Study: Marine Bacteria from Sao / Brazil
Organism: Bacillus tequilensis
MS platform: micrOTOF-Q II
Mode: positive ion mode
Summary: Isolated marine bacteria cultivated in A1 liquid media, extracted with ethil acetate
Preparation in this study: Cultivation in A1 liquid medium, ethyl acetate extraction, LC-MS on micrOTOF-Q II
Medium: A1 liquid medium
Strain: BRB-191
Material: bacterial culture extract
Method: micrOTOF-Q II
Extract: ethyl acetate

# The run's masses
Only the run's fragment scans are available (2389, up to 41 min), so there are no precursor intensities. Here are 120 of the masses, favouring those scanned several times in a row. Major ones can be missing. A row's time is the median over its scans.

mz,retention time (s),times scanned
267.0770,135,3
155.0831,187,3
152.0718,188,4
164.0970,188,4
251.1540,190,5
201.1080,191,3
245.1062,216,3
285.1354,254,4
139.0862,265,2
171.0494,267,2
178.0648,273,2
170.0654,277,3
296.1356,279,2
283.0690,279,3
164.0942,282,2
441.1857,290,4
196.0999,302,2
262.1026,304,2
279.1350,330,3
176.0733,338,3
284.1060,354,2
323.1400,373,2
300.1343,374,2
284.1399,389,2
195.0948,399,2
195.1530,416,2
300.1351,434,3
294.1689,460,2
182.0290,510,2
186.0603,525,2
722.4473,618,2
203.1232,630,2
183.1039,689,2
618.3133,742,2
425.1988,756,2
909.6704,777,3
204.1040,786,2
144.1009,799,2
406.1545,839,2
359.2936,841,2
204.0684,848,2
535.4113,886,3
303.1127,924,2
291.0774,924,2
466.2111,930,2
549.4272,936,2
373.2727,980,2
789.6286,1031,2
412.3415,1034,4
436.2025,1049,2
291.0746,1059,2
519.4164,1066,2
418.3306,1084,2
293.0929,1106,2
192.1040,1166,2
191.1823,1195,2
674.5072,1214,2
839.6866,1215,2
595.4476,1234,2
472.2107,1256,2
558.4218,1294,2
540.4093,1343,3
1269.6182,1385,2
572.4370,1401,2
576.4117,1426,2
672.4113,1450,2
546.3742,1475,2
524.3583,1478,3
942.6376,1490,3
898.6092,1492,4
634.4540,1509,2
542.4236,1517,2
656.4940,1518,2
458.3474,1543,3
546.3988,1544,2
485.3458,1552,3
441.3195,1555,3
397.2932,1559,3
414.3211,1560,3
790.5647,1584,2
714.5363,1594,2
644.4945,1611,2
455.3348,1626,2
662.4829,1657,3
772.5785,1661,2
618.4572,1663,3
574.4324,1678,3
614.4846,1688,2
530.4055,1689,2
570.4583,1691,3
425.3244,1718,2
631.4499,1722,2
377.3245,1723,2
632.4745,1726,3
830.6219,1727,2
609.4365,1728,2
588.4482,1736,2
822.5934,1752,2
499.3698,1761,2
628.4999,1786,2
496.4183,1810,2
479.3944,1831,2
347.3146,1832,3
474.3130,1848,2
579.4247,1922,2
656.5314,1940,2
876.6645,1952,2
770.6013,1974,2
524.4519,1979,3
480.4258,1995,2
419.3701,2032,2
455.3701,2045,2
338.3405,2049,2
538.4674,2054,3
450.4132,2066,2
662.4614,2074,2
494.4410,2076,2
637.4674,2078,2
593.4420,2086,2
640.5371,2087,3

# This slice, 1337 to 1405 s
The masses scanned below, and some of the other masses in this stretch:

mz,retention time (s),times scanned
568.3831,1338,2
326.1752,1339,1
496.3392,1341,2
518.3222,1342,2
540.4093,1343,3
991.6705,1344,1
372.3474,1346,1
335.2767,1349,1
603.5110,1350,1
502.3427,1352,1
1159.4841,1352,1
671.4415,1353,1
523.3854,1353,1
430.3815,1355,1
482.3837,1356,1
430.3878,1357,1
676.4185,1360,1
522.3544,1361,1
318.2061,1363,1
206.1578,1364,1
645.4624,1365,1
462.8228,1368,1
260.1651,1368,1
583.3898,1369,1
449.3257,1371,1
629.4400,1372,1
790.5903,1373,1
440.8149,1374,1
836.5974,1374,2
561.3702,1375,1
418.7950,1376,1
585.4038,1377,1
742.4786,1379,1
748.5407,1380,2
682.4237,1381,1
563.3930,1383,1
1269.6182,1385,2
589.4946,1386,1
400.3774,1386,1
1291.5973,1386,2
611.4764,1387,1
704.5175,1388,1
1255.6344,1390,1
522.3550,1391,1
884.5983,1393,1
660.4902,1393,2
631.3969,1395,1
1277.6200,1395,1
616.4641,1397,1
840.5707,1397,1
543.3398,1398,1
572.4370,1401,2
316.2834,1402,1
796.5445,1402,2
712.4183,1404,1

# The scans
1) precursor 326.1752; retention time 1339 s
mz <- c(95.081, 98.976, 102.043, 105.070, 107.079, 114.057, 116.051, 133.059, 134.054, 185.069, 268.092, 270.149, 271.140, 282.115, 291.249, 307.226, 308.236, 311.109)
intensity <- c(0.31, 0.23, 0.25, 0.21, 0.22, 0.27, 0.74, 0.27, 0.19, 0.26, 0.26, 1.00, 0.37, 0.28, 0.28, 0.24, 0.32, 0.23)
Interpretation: By mass alone: 107.079 C3H11N2O2+, 105.070 C8H9+.

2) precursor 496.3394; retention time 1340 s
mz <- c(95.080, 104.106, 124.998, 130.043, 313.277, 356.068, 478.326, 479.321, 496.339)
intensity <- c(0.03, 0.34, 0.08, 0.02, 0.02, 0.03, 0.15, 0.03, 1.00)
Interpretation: The ion is C24H51NO7P+.
Assigned peaks: 496.339 C24H51NO7P+ (precursor) | 478.326 C24H49NO6P+ | 124.998 C2H6O4P+ | 104.106 C5H14NO+

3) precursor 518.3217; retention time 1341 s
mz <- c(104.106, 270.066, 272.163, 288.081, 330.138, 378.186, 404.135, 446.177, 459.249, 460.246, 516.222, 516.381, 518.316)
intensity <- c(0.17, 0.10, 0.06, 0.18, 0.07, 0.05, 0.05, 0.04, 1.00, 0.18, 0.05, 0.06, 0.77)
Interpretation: Probably LPC 16:0, C24H50NO7P, as [M+Na]+.
Assigned peaks: 518.316 C24H50NNaO7P+ (precursor) | 460.246 C20H40NNaO7P+ | 459.249 C21H41NaO7P+ | 104.106 C5H14NO+

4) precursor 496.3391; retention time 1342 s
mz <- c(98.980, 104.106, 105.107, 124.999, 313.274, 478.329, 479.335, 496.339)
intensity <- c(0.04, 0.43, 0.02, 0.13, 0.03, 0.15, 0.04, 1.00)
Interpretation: Elutes with scan 3, and together they fit one molecule, C24H50NO7P, as [M+Na]+ there and [M+H]+ here. So this ion is probably C24H51NO7P+.
Assigned peaks: 496.339 C24H51NO7P+ (precursor) | 478.329 C24H49NO6P+ | 313.274 C19H37O3+ | 124.999 C2H6O4P+ | 104.106 C5H14NO+

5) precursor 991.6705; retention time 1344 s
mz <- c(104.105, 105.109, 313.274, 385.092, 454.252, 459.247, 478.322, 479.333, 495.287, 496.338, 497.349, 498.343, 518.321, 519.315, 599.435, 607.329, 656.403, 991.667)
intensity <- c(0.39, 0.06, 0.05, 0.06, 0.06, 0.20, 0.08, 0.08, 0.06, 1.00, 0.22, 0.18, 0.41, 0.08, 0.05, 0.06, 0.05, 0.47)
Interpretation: Elutes with scan 3, and the two masses fit one molecule, C24H50NO7P, as [M+Na]+ there and [2M+H]+ here. Tentatively the lipid LPC 16:0 (C24H50NO7P, [2M+H]+). This ion alone may not settle the call.
Assigned peaks: 991.667 C48H101N2O14P2+ (precursor) | 656.403 C31H64NO9P2+ | 104.105 C5H14NO+

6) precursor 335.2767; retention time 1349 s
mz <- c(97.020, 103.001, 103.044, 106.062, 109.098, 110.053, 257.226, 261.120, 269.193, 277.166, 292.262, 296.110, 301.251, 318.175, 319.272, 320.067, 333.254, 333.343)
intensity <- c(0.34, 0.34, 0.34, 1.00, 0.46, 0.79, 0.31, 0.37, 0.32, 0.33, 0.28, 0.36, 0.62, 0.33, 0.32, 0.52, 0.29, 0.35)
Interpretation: Mass differences fit C6H6 to 257.226. By mass alone: 103.001 C3H3O4+.

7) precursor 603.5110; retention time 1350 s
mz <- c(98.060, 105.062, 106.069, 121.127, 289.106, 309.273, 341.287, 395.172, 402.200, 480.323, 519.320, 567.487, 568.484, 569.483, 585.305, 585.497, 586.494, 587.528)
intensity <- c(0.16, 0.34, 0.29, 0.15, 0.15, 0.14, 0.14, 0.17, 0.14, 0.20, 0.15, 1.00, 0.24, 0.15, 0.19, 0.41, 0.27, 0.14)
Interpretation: Mass differences fit H2O to 585.497, 2 H2O to 567.487.

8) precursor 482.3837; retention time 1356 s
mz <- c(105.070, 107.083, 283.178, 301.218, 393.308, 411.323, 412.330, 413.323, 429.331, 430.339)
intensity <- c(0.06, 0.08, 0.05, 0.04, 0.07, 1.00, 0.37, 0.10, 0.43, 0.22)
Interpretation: Ranked ion formulas (unconfirmed): C28H52NO5+ 0.62. If C28H52NO5+: fragments: 429.331 C28H45O3+, 413.323 C24H45O5+, 411.323 C28H43O2+, 107.083 C8H11+, 105.070 C8H9+.

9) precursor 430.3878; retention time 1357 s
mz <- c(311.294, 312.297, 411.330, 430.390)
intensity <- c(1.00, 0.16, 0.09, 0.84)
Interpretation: Tentatively bis(2-hydroxyethyl)-methyl-(2-octadecanoyloxyethyl)azanium, CCCCCCCCCCCCCCCCCC(=O)OCC[N+](C)(CCO)CCO or a related isomer (C25H52NO4, [M]+).
Assigned peaks: 430.390 C25H52NO4+ (precursor) | 311.294 C20H39O2+

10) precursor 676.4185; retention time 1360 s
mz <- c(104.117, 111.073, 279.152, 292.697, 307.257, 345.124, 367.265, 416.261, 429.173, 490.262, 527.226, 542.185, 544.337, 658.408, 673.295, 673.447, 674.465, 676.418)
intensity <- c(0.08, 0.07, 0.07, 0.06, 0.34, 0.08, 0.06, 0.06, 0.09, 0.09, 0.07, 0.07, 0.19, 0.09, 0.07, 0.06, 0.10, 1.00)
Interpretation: Mass differences fit H2O to 658.408. By mass alone: 104.117 C4H14N3+.

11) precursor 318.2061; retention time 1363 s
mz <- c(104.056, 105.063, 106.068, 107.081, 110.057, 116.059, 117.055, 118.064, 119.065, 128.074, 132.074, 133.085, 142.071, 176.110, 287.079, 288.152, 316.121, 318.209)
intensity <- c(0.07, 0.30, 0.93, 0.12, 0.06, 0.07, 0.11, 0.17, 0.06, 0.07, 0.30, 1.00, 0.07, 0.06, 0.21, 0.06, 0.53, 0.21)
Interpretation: Tentative composition C19H28NO3+. Much of the strong signal is not assigned to this ion.

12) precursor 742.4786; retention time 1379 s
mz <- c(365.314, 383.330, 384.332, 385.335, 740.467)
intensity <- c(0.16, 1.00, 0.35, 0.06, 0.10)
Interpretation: Likely formula C39H64O12 ([M+NH4]+, ion C39H68NO12+).
Candidates for C39H64O12 [M+NH4]+, with the chance of each: 1-Hydroxyvitamin D3 cellobioside, C=C1C(=CC=C2CCCC3(C)C2CCC3C(C)CCCC(C)C)CC(OC2OC(CO)C(OC3OC(CO)C(O)C(O)C3O)C(O)C2O)CC1O: 0.24 | none of these: 0.76
Assigned peaks: 383.330 C27H43O+

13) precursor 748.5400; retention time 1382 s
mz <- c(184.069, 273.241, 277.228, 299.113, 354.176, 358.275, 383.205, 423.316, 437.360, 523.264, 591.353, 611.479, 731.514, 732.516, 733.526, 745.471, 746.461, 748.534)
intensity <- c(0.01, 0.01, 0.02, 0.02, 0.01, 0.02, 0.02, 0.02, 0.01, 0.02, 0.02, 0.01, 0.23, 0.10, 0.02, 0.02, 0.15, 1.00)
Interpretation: Tentative composition C36H78NO14+. A better scan would help confirm this.

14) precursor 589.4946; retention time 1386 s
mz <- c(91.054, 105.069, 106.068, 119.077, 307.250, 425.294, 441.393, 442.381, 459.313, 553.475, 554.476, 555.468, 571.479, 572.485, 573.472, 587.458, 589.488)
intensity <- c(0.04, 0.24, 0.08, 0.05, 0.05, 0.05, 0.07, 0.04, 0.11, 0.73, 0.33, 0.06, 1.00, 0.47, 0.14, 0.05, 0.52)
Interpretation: Tentative composition C36H65N2O4+.
Assigned peaks: 589.488 C36H65N2O4+ (precursor) | 571.479 C36H63N2O3+ | 553.475 C36H61N2O2+ | 441.393 C27H53O4+ | 105.069 C8H9+ | 91.054 C7H7+

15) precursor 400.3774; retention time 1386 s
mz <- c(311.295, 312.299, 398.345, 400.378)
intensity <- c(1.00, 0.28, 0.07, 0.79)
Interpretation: Tentatively 2-hydroxyethyl-dimethyl-(2-octadecanoyloxyethyl)azanium, CCCCCCCCCCCCCCCCCC(=O)OCC[N+](C)(C)CCO or a related isomer (C24H50NO3, [M]+).
Assigned peaks: 400.378 C24H50NO3+ (precursor) | 311.295 C20H39O2+

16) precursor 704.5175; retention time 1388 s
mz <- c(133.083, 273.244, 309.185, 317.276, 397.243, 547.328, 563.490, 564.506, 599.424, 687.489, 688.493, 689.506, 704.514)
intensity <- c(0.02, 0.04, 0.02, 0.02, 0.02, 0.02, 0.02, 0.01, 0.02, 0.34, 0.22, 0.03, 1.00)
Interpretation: Likely formula C34H70O13 ([M+NH4]+, ion C34H74NO13+).
Candidates for C34H70O13 [M+NH4]+, with the chance of each: CCCCCCCCCCOCCOCCOCCOCCOCCOCCOCCOCCOCCOCCOCCOCCO: 0.53 | none of these: 0.47
Assigned peaks: 704.514 C34H74NO13+ (precursor) | 687.489 C34H71O13+ | 563.490 C32H67O7+ | 547.328 C24H51O13+ | 309.185 C21H25O2+

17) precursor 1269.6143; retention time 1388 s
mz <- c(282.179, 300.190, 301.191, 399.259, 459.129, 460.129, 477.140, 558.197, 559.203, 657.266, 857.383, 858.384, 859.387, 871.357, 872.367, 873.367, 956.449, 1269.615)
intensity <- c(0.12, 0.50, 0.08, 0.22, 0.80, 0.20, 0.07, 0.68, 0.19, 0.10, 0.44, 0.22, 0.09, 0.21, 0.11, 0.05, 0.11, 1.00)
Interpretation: Tentatively actinomycin X2, Cc1c2oc3c(C)ccc(C(=O)NC4C(=O)NC(C(C)C)C(=O)N5CC(=O)CC5C(=O)N(C)CC(=O)N(C)C(C(C)C)C(=O)OC4C)c3nc-2c(C(=O)NC2C(=O)NC(C(C)C)C(=O)N3CCCC3C(=O)N(C)CC(=O)N(C)C(C(C)C)C(=O)OC2C)c(N)c1=O or a related isomer (C62H84N12O17, [M+H]+).
Candidates for C62H84N12O17 [M+H]+, with the chance of each: Actinomycin X2, Cc1c2oc3c(C)ccc(C(=O)NC4C(=O)NC(C(C)C)C(=O)N5CCCC5C(=O)N(C)CC(=O)N(C)C(C(C)C)C(=O)OC4C)c3nc-2c(C(=O)NC2C(=O)NC(C(C)C)C(=O)N3CC(=O)CC3C(=O)N(C)CC(=O)N(C)C(C(C)C)C(=O)OC2C)c(N)c1=O: 0.23 | RSP 01, Cc1c2oc3c(C)ccc(C(=O)NC4C(=O)NC(C(C)C)C(=O)N5CCCC5C(=O)N(C)CC(=O)N(C)C(C(C)C)C(=O)OC4C)c3nc-2c(C(=O)NC2C(=O)NC(C(C)C)C(=O)N3C(=O)CCC3C(=O)N(C)CC(=O)N(C)C(C(C)C)C(=O)OC2C)c(N)c1=O: 0.04 | none of these: 0.73

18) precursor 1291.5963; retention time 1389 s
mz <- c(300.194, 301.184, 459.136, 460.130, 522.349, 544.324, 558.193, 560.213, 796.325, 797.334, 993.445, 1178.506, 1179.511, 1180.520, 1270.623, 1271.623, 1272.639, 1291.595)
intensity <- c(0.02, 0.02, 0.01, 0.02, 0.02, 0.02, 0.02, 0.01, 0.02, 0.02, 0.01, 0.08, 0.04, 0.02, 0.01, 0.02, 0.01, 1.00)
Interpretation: Comes out with scan 17, and the two masses fit one molecule, C62H84N12O17, as [M+H]+ there and [M+Na]+ here. Tentatively actinomycin X2, Cc1c2oc3c(C)ccc(C(=O)NC4C(=O)NC(C(C)C)C(=O)N5CC(=O)CC5C(=O)N(C)CC(=O)N(C)C(C(C)C)C(=O)OC4C)c3nc-2c(C(=O)NC2C(=O)NC(C(C)C)C(=O)N3CCCC3C(=O)N(C)CC(=O)N(C)C(C(C)C)C(=O)OC2C)c(N)c1=O or a related isomer (C62H84N12O17, [M+Na]+). Likely class: Peptidomimetics. This ion alone may not settle the call.

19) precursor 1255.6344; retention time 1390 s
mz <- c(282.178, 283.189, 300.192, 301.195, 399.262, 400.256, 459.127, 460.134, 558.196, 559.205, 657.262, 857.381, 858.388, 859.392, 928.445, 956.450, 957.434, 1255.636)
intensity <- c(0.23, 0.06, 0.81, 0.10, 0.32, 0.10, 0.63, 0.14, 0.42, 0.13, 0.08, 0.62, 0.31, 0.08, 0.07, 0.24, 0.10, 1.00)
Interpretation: Tentatively Actinomycin D, Cc1c2oc3c(C)ccc(C(=O)NC4C(=O)NC(C(C)C)C(=O)N5CCCC5C(=O)N(C)CC(=O)N(C)C(C(C)C)C(=O)OC4C)c3nc-2c(C(=O)NC2C(=O)NC(C(C)C)C(=O)N3CCCC3C(=O)N(C)CC(=O)N(C)C(C(C)C)C(=O)OC2C)c(N)c1=O or a related isomer (C62H86N12O16, [M+H]+).

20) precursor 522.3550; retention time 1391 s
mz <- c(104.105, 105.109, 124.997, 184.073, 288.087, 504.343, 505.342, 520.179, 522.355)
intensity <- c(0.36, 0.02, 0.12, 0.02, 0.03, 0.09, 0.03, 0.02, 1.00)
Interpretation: The ion is C26H53NO7P+. Likely class: Glycerophospholipids.
Assigned peaks: 522.355 C26H53NO7P+ (precursor) | 504.343 C26H51NO6P+ | 184.073 C5H15NO4P+ | 104.105 C5H14NO+

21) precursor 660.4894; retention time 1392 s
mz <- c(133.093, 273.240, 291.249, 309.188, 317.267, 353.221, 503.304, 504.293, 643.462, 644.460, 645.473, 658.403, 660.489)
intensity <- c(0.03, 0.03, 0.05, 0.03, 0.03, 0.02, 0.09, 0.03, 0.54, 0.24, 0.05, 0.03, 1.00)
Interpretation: Tentative composition C32H70NO12+. Likely class: Organooxygen compounds.
Assigned peaks: 660.489 C32H70NO12+ (precursor) | 644.460 C31H66NO12+ | 643.462 C32H67O12+ | 503.304 C22H47O12+ | 317.267 C18H37O4+ | 309.188 C14H29O7+ | 291.249 C16H35O4+ | 273.240 C16H33O3+

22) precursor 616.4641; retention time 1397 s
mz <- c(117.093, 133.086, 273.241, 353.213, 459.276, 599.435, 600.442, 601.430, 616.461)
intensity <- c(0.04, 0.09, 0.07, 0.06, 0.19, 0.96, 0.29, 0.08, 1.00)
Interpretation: Tentatively CCCCCCCCCCOCCOCCOCCOCCOCCOCCOCCOCCOCCOCCO or a related isomer (C30H62O11, [M+NH4]+).
Assigned peaks: 616.461 C30H66NO11+ (precursor) | 599.435 C30H63O11+ | 459.276 C20H43O11+ | 273.241 C16H33O3+ | 133.086 C6H13O3+

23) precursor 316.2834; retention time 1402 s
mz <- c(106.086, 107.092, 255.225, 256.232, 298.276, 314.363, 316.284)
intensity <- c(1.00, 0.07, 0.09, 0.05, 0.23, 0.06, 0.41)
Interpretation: The ion is C18H38NO3+. A better scan would help confirm this.
Candidates for C18H37NO3 [M+H]+, with the chance of each: N,N-bis(2-hydroxyethyl)tetradecanamide, CCCCCCCCCCCCCC(=O)N(CCO)CCO: 0.11 | none of these: 0.89
Assigned peaks: 316.284 C18H38NO3+ (precursor) | 298.276 C18H36NO2+ | 106.086 C4H12NO2+

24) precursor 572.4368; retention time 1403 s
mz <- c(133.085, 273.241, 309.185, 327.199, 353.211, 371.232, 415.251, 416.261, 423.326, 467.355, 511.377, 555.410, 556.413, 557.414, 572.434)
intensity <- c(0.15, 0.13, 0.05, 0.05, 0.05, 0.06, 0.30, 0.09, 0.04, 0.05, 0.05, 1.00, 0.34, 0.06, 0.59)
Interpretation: Likely formula C28H58O10 ([M+NH4]+, ion C28H62NO10+).
Candidates for C28H58O10 [M+NH4]+, with the chance of each: CCCCCCCCCCOCCOCCOCCOCCOCCOCCOCCOCCOCCO: 0.49 | CC(C)CCCCCCCOCCOCCOCCOCCOCCOCCOCCOCCOCCO: 0.04 | none of these: 0.47
Assigned peaks: 572.434 C28H62NO10+ (precursor) | 555.410 C28H59O10+ | 511.377 C26H55O9+ | 467.355 C24H51O8+ | 423.326 C22H47O7+ | 415.251 C18H39O10+ | 327.199 C14H31O8+ | 273.241 C16H33O3+ | 133.085 C6H13O3+

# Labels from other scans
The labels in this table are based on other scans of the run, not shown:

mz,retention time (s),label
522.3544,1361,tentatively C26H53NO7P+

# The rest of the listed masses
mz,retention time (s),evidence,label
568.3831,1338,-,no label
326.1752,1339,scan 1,no label
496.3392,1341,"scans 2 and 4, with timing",probably [M+H]+ of the molecule that gives 518.3222 (likely LPC 16:0)
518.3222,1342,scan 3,"likely LPC 16:0, C24H50NO7P [M+Na]+"
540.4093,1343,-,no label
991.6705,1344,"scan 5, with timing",probably [2M+H]+ of the molecule that gives 518.3222 (likely LPC 16:0)
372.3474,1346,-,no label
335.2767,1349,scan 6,no label
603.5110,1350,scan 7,no label
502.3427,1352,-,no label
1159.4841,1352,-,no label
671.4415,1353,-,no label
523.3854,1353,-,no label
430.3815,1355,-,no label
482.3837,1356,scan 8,no label
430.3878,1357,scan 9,"tentatively bis(2-hydroxyethyl)-methyl-(2-octadecanoyloxyethyl)azanium or an isomer, C25H52NO4 [M]+, usually a lab contaminant"
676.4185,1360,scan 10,no label
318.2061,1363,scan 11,tentatively C19H28NO3+ (the spectrum may be mixed)
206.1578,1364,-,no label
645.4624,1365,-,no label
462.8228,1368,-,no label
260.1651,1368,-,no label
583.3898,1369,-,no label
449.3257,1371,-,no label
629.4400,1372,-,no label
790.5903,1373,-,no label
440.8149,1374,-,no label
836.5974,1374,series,"probably an ethoxylated polymer, in a series with steps of C2H4O"
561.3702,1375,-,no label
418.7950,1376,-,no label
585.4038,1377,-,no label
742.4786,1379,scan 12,probably C39H64O12 [M+NH4]+
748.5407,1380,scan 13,"tentatively C36H78NO14+, in a PEG-type series, so probably a contaminant"
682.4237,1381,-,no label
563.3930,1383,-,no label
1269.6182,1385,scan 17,"tentatively actinomycin X2 or an isomer, C62H84N12O17 [M+H]+"
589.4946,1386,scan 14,tentatively C36H65N2O4+
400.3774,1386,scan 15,"tentatively 2-hydroxyethyl-dimethyl-(2-octadecanoyloxyethyl)azanium or an isomer, C24H50NO3 [M]+, usually a lab contaminant"
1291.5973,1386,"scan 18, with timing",probably [M+Na]+ of the molecule that gives 1269.6182 (tentatively actinomycin X2 or an isomer)
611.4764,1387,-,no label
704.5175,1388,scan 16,"probably C34H70O13 [M+NH4]+, in a PEG-type series, so probably a contaminant"
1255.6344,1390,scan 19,"tentatively Actinomycin D or an isomer, C62H86N12O16 [M+H]+"
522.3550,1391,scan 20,C26H53NO7P+
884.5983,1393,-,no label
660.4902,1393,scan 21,"tentatively C32H70NO12+, in a PEG-type series, so probably a contaminant"
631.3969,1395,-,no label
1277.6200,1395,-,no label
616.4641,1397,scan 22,"tentatively CCCCCCCCCCOCCOCCOCCOCCOCCOCCOCCOCCOCCOCCO or an isomer, C30H62O11 [M+NH4]+, usually a lab contaminant"
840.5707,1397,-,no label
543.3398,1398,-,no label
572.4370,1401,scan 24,"probably C28H58O10 [M+NH4]+, in a PEG-type series, so probably a contaminant"
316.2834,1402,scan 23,probably C18H38NO3+
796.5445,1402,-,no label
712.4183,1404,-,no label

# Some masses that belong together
- At 1342 s, 3 masses probably come from one molecule, likely LPC 16:0 (C24H50NO7P): 518.3222 [M+Na]+, 496.3392 [M+H]+ and 991.6705 [2M+H]+.
- At 1385 s, 2 masses probably come from one molecule, tentatively actinomycin X2 or an isomer (C62H84N12O17): 1269.6182 [M+H]+ and 1291.5973 [M+Na]+.